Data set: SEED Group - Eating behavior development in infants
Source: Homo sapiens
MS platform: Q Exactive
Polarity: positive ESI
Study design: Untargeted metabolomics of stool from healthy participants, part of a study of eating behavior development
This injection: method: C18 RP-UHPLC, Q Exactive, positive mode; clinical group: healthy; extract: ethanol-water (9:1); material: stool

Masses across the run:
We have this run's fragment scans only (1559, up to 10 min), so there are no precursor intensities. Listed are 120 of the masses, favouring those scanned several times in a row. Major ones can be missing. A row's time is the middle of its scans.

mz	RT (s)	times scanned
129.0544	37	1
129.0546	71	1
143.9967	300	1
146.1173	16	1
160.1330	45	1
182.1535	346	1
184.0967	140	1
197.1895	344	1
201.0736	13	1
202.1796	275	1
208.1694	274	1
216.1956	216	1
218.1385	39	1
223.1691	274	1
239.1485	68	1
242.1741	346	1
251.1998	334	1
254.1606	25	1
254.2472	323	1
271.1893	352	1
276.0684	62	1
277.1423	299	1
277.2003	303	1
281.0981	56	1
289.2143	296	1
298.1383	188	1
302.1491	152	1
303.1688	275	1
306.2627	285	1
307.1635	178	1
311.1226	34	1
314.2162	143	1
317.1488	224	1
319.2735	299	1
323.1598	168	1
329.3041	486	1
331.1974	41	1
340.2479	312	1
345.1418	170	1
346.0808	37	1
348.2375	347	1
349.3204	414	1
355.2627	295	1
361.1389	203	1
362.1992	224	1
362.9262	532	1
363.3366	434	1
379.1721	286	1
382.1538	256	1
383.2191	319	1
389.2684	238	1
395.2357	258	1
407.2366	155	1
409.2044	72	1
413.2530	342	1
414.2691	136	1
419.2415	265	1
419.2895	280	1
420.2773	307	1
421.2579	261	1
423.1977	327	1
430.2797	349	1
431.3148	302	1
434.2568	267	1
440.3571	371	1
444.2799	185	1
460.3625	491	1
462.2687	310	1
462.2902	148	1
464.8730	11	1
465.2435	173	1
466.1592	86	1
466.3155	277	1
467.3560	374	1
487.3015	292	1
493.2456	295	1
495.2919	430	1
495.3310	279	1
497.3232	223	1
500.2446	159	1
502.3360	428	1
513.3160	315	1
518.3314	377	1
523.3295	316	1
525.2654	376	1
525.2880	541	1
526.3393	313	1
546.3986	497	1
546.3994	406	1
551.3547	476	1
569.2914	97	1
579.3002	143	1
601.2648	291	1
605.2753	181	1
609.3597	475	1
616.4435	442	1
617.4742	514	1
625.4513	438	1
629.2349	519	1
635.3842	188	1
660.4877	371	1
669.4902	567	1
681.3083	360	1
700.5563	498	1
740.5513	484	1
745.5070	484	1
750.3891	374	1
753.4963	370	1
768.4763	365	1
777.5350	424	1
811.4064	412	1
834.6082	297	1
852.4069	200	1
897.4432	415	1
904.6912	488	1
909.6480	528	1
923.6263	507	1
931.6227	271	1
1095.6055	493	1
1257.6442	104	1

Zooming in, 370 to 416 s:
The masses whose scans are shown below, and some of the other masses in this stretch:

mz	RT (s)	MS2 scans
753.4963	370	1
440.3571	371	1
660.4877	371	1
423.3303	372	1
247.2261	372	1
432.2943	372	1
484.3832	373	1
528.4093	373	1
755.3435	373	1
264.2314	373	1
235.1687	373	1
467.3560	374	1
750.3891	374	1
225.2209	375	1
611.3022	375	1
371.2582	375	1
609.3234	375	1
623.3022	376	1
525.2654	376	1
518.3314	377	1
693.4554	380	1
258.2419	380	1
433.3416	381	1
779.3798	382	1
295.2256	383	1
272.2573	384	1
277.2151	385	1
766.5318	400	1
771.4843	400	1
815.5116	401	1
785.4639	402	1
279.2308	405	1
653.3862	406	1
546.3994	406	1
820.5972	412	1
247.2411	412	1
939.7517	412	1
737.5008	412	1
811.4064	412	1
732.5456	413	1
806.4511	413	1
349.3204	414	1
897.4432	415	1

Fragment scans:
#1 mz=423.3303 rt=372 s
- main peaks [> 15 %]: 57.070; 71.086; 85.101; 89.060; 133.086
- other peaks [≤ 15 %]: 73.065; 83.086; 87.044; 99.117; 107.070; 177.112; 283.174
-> [M+H]+ of C22H46O7; a weak lead is CCCCCCCCCCOCCOCCOCCOCCOCCOCCO or something close to it. (p = 0.60). Likely class: Organooxygen compounds.
Peaks: 177.112 = C8H17O4+; 89.060 = C4H9O2+; 85.101 = C6H13+; 73.065 = C4H9O+; 71.086 = C5H11+; 57.070 = C4H9+

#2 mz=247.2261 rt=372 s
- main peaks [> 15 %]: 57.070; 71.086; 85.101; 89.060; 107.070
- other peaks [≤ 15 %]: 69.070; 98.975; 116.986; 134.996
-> [M+H]+ of C14H30O3; a weak lead is 2-(2-decoxyethoxy)ethanol, CCCCCCCCCCOCCOCCO or something close to it. (p = 0.69).
Peaks: 107.070 = C4H11O3+; 85.101 = C6H13+; 71.086 = C5H11+; 57.070 = C4H9+

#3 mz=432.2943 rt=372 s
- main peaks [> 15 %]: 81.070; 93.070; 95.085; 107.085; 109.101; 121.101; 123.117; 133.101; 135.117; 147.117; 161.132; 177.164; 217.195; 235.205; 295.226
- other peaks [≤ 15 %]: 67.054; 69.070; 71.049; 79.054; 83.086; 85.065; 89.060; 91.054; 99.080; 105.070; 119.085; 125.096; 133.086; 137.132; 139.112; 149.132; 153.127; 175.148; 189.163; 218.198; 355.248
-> C22H42NO7+; most likely C22H38O7 as [M+NH4]+. No structure assigned. (p = 0.81).
Peaks: 355.248 = C20H35O5+ (loss of C2H7NO2); 295.226 = C18H31O3+; 235.205 = C16H27O+; 217.195 = C16H25+; 189.163 = C14H21+; 177.164 = C13H21+; 175.148 = C13H19+; 161.132 = C12H17+; 153.127 = C10H17O+; 149.132 = C11H17+; 147.117 = C11H15+; 139.112 = C9H15O+; 137.132 = C10H17+; 135.117 = C10H15+; 125.096 = C8H13O+; 123.117 = C9H15+; 119.085 = C9H11+; 109.101 = C8H13+; 107.085 = C8H11+; 105.070 = C8H9+; 99.080 = C6H11O+; 95.085 = C7H11+; 93.070 = C7H9+; 91.054 = C7H7+; 89.060 = C4H9O2+; 85.065 = C5H9O+; 83.086 = C6H11+; 81.070 = C6H9+; 79.054 = C6H7+; 71.049 = C4H7O+; 69.070 = C5H9+; 67.054 = C5H7+

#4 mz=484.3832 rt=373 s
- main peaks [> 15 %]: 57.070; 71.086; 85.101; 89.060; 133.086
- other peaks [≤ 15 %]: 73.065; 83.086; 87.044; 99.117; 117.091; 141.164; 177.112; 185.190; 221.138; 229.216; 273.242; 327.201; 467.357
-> [M+NH4]+ of C24H50O8; a weak lead is CCCCCCCCCCOCCOCCOCCOCCOCCOCCOCCO or something close to it. (p = 0.68).
Peaks: 467.357 = C24H51O8+ (loss of NH3); 327.201 = C14H31O8+; 229.216 = C14H29O2+; 177.112 = C8H17O4+; 117.091 = C6H13O2+; 89.060 = C4H9O2+; 85.101 = C6H13+; 73.065 = C4H9O+; 71.086 = C5H11+; 57.070 = C4H9+

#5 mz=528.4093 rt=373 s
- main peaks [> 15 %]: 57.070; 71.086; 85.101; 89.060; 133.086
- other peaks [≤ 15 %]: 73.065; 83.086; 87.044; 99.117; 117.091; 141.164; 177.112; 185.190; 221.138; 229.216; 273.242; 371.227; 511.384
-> Likely CCCCCCCCCCOCCOCCOCCOCCOCCOCCOCCOCCO or a close isomer (C26H54O9, [M+NH4]+). (p = 0.71).
Peaks: 229.216 = C14H29O2+; 177.112 = C8H17O4+; 117.091 = C6H13O2+; 89.060 = C4H9O2+; 87.044 = C4H7O2+; 85.101 = C6H13+; 73.065 = C4H9O+; 71.086 = C5H11+; 57.070 = C4H9+

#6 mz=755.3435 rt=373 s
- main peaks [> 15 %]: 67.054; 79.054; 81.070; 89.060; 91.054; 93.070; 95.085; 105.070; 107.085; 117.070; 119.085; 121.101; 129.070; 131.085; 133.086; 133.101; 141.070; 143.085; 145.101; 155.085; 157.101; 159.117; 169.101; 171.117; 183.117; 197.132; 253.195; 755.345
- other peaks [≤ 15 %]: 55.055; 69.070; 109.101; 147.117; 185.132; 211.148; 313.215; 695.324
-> Best ion formula, uncertain: C35H56NaO16+. The call may need more than this one scan. (p = 0.59).
Peaks: 755.345 = C35H56NaO16+ precursor; 695.324 = C33H52NaO14+ (loss of C2H4O2); 253.195 = C19H25+; 211.148 = C16H19+; 197.132 = C15H17+; 185.132 = C14H17+; 183.117 = C14H15+; 171.117 = C13H15+; 169.101 = C13H13+; 159.117 = C12H15+; 157.101 = C12H13+; 155.085 = C12H11+; 147.117 = C11H15+; 145.101 = C11H13+; 143.085 = C11H11+; 141.070 = C11H9+; 131.085 = C10H11+; 129.070 = C10H9+; 119.085 = C9H11+; 117.070 = C9H9+; 109.101 = C8H13+; 107.085 = C8H11+; 105.070 = C8H9+; 95.085 = C7H11+; 93.070 = C7H9+; 91.054 = C7H7+; 89.060 = C4H9O2+; 81.070 = C6H9+; 79.054 = C6H7+; 69.070 = C5H9+; 67.054 = C5H7+; 55.055 = C4H7+

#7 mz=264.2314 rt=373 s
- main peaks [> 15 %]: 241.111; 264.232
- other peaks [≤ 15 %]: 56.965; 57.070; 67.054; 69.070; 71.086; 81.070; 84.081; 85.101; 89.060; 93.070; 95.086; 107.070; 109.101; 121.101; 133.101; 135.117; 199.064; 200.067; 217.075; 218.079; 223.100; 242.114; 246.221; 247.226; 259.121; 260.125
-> Best ion formula, uncertain: C17H30NO+.

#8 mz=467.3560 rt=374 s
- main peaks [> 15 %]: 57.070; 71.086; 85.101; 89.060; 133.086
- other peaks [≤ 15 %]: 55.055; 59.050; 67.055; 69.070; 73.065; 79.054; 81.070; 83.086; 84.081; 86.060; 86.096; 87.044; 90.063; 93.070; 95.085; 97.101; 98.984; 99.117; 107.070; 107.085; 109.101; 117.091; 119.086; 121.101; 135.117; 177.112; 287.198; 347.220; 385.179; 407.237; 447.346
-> Appears at about the same time as scan 4, and the two masses fit one molecule, C24H50O8, as [M+NH4]+ there and [M+H]+ here. The ion is then C24H51O8+.
Peaks: 177.112 = C8H17O4+; 109.101 = C8H13+; 95.085 = C7H11+; 89.060 = C4H9O2+; 85.101 = C6H13+; 83.086 = C6H11+; 81.070 = C6H9+; 73.065 = C4H9O+; 71.086 = C5H11+; 69.070 = C5H9+; 57.070 = C4H9+
Possible structures for C24H50O8 [M+H]+ (probability): CCCCCCCCCCOCCOCCOCCOCCOCCOCCOCCO 44%; not listed 56%

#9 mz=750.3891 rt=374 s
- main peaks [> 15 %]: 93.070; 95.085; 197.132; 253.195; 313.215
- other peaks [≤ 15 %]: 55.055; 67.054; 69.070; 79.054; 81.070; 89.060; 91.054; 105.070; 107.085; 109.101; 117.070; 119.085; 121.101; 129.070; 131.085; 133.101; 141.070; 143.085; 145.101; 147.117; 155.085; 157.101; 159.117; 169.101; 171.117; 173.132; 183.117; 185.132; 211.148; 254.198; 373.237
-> Tentative formulas, best first: C35H60NO16+ 0.70. If right, neutral C35H56O16, [M+NH4]+. If C35H60NO16+: fragments: 373.237 C23H33O4+, 313.215 C21H29O2+, 253.195 C19H25+, 211.148 C16H19+, 197.132 C15H17+, 183.117 C14H15+, 171.117 C13H15+, 169.101 C13H13+, 159.117 C12H15+, 157.101 C12H13+, 155.085 C12H11+, 147.117 C11H15+, 145.101 C11H13+, 143.085 C11H11+, 141.070 C11H9+, 131.085 C10H11+, 129.070 C10H9+, 119.085 C9H11+, 117.070 C9H9+, 107.085 C8H11+, 105.070 C8H9+, 95.085 C7H11+, 93.070 C7H9+, 91.054 C7H7+, 81.070 C6H9+, 79.054 C6H7+, 67.054 C5H7+.

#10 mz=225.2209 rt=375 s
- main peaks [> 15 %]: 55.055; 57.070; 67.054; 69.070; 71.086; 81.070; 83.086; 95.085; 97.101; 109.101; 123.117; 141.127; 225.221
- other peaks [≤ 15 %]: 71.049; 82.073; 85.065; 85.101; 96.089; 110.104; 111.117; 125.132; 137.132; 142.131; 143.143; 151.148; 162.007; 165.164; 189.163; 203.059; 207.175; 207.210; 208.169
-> The ion is C15H29O+. (p = 1.00). Likely class: Fatty Acyls.
Peaks: 225.221 = C15H29O+ precursor; 207.210 = C15H27+ (loss of H2O); 151.148 = C11H19+ (loss of C4H10O); 141.127 = C9H17O+ (loss of C6H12); 137.132 = C10H17+ (loss of C5H12O); 123.117 = C9H15+; 111.117 = C8H15+; 109.101 = C8H13+; 97.101 = C7H13+; 95.085 = C7H11+; 85.065 = C5H9O+; 83.086 = C6H11+; 81.070 = C6H9+; 71.086 = C5H11+; 71.049 = C4H7O+; 69.070 = C5H9+; 67.054 = C5H7+; 57.070 = C4H9+; 55.055 = C4H7+

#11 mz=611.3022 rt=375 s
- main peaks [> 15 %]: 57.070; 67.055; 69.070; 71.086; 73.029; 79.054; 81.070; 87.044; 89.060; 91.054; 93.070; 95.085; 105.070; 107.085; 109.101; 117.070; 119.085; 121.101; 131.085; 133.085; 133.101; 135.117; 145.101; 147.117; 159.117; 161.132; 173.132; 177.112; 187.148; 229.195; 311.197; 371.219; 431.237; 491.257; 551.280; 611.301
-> Losses from the precursor: C2H4O2 to 551.280. Low-mass fragments fit 173.132 C13H17+, 161.132 C12H17+, 159.117 C12H15+, 147.117 C11H15+, 145.101 C11H13+, 135.117 C10H15+, 131.085 C10H11+, 119.085 C9H11+, 117.070 C9H9+, 109.101 C8H13+, 107.085 C8H11+, 105.070 C8H9+, 95.085 C7H11+, 93.070 C7H9+, 91.054 C7H7+, 89.060 C4H9O2+, 87.044 C4H7O2+, 81.070 C6H9+, 79.054 C6H7+, 73.029 C3H5O2+, 71.086 C5H11+, 69.070 C5H9+, 67.055 C5H7+, 57.070 C4H9+. Possible markers: 91.054 (benzyl or tropylium), 89.060 (polyethylene glycol unit).

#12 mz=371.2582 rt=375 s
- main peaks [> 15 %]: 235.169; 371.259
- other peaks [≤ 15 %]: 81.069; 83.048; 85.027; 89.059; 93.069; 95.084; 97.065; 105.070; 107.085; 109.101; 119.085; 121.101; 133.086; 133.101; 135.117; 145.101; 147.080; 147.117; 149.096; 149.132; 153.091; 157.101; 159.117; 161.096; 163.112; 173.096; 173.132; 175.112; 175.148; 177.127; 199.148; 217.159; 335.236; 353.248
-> [M+H]+ of C24H34O3; best candidate, uncertain: 3-oxochola-4,6-dien-24-oate, CC(CCC(=O)O)C1CCC2C3C=CC4=CC(=O)CCC4(C)C3CCC12C. (p = 0.60). Likely class: Steroids and steroid derivatives.
Peaks: 371.259 = C24H35O3+ precursor; 353.248 = C24H33O2+ (loss of H2O); 335.236 = C24H31O+ (loss of 2 H2O); 235.169 = C15H23O2+; 217.159 = C15H21O+; 199.148 = C15H19+; 177.127 = C12H17O+; 175.148 = C13H19+; 175.112 = C12H15O+; 173.132 = C13H17+; 173.096 = C12H13O+; 163.112 = C11H15O+; 161.096 = C11H13O+; 159.117 = C12H15+; 157.101 = C12H13+; 153.091 = C9H13O2+; 149.132 = C11H17+; 149.096 = C10H13O+; 147.117 = C11H15+; 147.080 = C10H11O+; 145.101 = C11H13+; 135.117 = C10H15+; 119.085 = C9H11+; 109.101 = C8H13+; 107.085 = C8H11+; 105.070 = C8H9+; 97.065 = C6H9O+; 83.048 = C5H7O+; 81.069 = C6H9+
Possible structures for C24H34O3 [M+H]+ (probability): 3-oxochola-4,6-dien-24-oate, CC(CCC(=O)O)C1CCC2C3C=CC4=CC(=O)CCC4(C)C3CCC12C 60%; C=CCC1CC2=CC(=O)CCC2(C)C2CCC3(C)C(CC(=O)O)CCC3C12 12%; CC(CCC(=O)O)C1CCC2C3C=CC4=CCCC(=O)C4(C)C3CCC12C 6%; CC(CC(=O)O)C1CCC2C3C=CC4=CC(=O)CC(C)C4(C)C3CCC12C 6%; not listed 16%

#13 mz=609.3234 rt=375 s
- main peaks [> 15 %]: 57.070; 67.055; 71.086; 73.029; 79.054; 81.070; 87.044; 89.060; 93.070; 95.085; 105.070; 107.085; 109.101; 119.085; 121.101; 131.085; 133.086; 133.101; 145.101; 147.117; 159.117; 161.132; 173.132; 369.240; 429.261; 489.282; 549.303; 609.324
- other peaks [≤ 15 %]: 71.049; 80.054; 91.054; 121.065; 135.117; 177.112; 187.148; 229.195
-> Tentative formulas, best first: C32H49O11+ 0.16. Losses from the precursor: C2H4O2 to 549.303, C6H12O6 to 429.261. Low-mass fragments fit 173.132 C13H17+, 161.132 C12H17+, 159.117 C12H15+, 147.117 C11H15+, 145.101 C11H13+, 135.117 C10H15+, 131.085 C10H11+, 121.065 C8H9O+, 119.085 C9H11+, 109.101 C8H13+, 107.085 C8H11+, 105.070 C8H9+, 95.085 C7H11+, 93.070 C7H9+, 91.054 C7H7+, 89.060 C4H9O2+, 87.044 C4H7O2+, 81.070 C6H9+, 79.054 C6H7+, 73.029 C3H5O2+, 71.086 C5H11+, 71.049 C4H7O+, 67.055 C5H7+, 57.070 C4H9+. Possible markers: 89.060 (polyethylene glycol unit).

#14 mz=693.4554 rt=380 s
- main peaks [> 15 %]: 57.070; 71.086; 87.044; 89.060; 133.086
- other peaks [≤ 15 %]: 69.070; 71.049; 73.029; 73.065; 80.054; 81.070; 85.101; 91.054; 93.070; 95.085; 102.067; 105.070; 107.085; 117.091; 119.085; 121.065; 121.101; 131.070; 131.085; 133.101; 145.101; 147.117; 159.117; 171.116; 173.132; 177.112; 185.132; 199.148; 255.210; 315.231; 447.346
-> Tentative formulas, best first: C39H65O10+ 0.55. If right, neutral C39H64O10, [M+H]+. If C39H65O10+: fragments: 447.346 C28H47O4+, 315.231 C21H31O2+, 255.210 C19H27+, 199.148 C15H19+, 185.132 C14H17+, 173.132 C13H17+, 171.116 C13H15+, 159.117 C12H15+, 147.117 C11H15+, 145.101 C11H13+, 131.085 C10H11+, 131.070 C6H11O3+, 121.065 C8H9O+, 119.085 C9H11+, 117.091 C6H13O2+, 107.085 C8H11+, 105.070 C8H9+, 95.085 C7H11+, 93.070 C7H9+, 91.054 C7H7+, 87.044 C4H7O2+, 85.101 C6H13+, 81.070 C6H9+, 73.065 C4H9O+, 73.029 C3H5O2+, 71.086 C5H11+, 71.049 C4H7O+, 69.070 C5H9+, 57.070 C4H9+.

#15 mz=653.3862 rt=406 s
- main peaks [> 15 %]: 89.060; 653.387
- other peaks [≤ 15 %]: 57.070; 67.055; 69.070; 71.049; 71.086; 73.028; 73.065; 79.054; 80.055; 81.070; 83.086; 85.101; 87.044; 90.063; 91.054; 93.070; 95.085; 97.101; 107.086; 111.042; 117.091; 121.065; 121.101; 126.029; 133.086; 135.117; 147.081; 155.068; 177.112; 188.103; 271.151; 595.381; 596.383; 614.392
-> C33H58NaO11+; most likely C33H58O11 as [M+Na]+. No structure assigned. (p = 0.96). Likely class: Benzene and substituted derivatives.
Peaks: 653.387 = C33H58NaO11+ precursor; 271.151 = C12H24NaO5+; 177.112 = C8H17O4+; 155.068 = C6H12NaO3+; 147.081 = C10H11O+; 135.117 = C10H15+; 121.065 = C8H9O+; 117.091 = C6H13O2+; 111.042 = C4H8NaO2+; 107.086 = C8H11+; 97.101 = C7H13+; 95.085 = C7H11+; 93.070 = C7H9+; 91.054 = C7H7+; 89.060 = C4H9O2+; 87.044 = C4H7O2+; 85.101 = C6H13+; 83.086 = C6H11+; 81.070 = C6H9+; 79.054 = C6H7+; 73.065 = C4H9O+; 73.028 = C3H5O2+; 71.086 = C5H11+; 71.049 = C4H7O+; 69.070 = C5H9+; 67.055 = C5H7+; 57.070 = C4H9+

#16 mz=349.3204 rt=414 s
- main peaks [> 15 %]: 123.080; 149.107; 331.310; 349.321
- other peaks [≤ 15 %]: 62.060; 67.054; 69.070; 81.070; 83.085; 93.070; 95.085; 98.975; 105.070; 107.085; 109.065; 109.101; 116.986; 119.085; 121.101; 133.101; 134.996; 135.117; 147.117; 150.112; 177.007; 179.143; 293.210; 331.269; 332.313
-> C22H41N2O+; most likely C22H40N2O as [M+H]+. No structure assigned. (p = 0.80).
Peaks: 349.321 = C22H41N2O+ precursor; 331.310 = C22H39N2+ (loss of H2O); 179.143 = C12H19O+; 149.107 = C9H13N2+; 123.080 = C8H11O+; 95.085 = C7H11+; 81.070 = C6H9+

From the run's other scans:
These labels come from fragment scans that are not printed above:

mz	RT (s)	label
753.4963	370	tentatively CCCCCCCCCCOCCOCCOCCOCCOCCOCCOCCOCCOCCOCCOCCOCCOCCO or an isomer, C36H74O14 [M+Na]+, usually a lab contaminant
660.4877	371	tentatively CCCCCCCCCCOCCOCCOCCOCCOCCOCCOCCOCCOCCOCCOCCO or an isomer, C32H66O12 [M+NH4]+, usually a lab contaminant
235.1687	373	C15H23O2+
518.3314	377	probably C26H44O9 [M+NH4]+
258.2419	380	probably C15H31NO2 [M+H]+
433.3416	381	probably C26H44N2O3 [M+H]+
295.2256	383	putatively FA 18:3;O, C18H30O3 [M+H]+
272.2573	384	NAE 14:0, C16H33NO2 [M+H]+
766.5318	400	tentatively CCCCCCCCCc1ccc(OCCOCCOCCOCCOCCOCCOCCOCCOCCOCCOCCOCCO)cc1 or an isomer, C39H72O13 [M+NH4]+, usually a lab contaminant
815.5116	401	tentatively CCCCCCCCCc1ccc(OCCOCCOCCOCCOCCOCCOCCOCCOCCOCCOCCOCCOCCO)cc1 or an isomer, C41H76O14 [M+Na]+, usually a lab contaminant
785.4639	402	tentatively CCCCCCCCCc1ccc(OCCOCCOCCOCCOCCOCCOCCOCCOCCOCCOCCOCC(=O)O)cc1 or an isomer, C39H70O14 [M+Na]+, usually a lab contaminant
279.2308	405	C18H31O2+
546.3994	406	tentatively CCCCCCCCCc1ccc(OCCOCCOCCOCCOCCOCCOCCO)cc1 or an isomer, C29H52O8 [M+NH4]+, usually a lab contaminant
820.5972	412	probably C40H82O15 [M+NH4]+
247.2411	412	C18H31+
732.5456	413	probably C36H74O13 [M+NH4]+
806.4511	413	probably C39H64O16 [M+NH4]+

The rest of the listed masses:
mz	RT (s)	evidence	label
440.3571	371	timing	probably [M+NH4]+ of the molecule that gives 423.3303 (tentatively CCCCCCCCCCOCCOCCOCCOCCOCCOCCO or an isomer), usually a lab contaminant
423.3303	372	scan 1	tentatively CCCCCCCCCCOCCOCCOCCOCCOCCOCCO or an isomer, C22H46O7 [M+H]+, usually a lab contaminant
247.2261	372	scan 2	tentatively 2-(2-decoxyethoxy)ethanol or an isomer, C14H30O3 [M+H]+, usually a lab contaminant
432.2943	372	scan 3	probably C22H38O7 [M+NH4]+
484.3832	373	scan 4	tentatively CCCCCCCCCCOCCOCCOCCOCCOCCOCCOCCO or an isomer, C24H50O8 [M+NH4]+, usually a lab contaminant
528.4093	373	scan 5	likely CCCCCCCCCCOCCOCCOCCOCCOCCOCCOCCOCCO or an isomer, C26H54O9 [M+NH4]+, usually a lab contaminant
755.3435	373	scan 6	tentatively C35H56NaO16+
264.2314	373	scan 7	tentatively C17H30NO+
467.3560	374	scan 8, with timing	probably [M+H]+ of the molecule that gives 484.3832 (tentatively CCCCCCCCCCOCCOCCOCCOCCOCCOCCOCCO or an isomer), usually a lab contaminant
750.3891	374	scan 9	unassigned
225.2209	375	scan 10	C15H29O+
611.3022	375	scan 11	unassigned
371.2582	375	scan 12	tentatively 3-oxochola-4,6-dien-24-oate, C24H34O3 [M+H]+
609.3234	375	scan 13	unassigned
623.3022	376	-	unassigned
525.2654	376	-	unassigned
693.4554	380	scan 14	unassigned
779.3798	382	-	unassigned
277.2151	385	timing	probably [M+H-H2O]+ of the molecule that gives 295.2256 (putatively FA 18:3;O)
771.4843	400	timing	probably [M+Na]+ of the molecule that gives 766.5318 (C39H72O13), usually a lab contaminant
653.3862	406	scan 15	probably C33H58O11 [M+Na]+, in a PEG-type series, so probably a contaminant
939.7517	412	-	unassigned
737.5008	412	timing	probably [M+Na]+ of the molecule that gives 732.5456 (C36H74O13)
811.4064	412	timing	probably [M+Na]+ of the molecule that gives 806.4511 (C39H64O16)
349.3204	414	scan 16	probably C22H40N2O [M+H]+
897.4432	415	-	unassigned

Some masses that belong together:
- At 372 s, 2 masses probably come from one molecule, tentatively CCCCCCCCCCOCCOCCOCCOCCOCCOCCO or an isomer (C22H46O7), usually a lab contaminant: 423.3303 [M+H]+ and 440.3571 [M+NH4]+.
- At 373 s, 2 masses probably come from one molecule, tentatively CCCCCCCCCCOCCOCCOCCOCCOCCOCCOCCO or an isomer (C24H50O8), usually a lab contaminant: 484.3832 [M+NH4]+ and 467.3560 [M+H]+.
- At 383 s, 2 masses probably come from one molecule, putatively FA 18:3;O (C18H30O3): 295.2256 [M+H]+ and 277.2151 [M+H-H2O]+.
- At 400 s, 2 masses probably come from one molecule, tentatively CCCCCCCCCc1ccc(OCCOCCOCCOCCOCCOCCOCCOCCOCCOCCOCCOCCO)cc1 or an isomer (C39H72O13), usually a lab contaminant: 766.5318 [M+NH4]+ and 771.4843 [M+Na]+.
- At 413 s, 2 masses probably come from one molecule, C36H74O13: 732.5456 [M+NH4]+ and 737.5008 [M+Na]+.
- At 413 s, 2 masses probably come from one molecule, C39H64O16: 806.4511 [M+NH4]+ and 811.4064 [M+Na]+.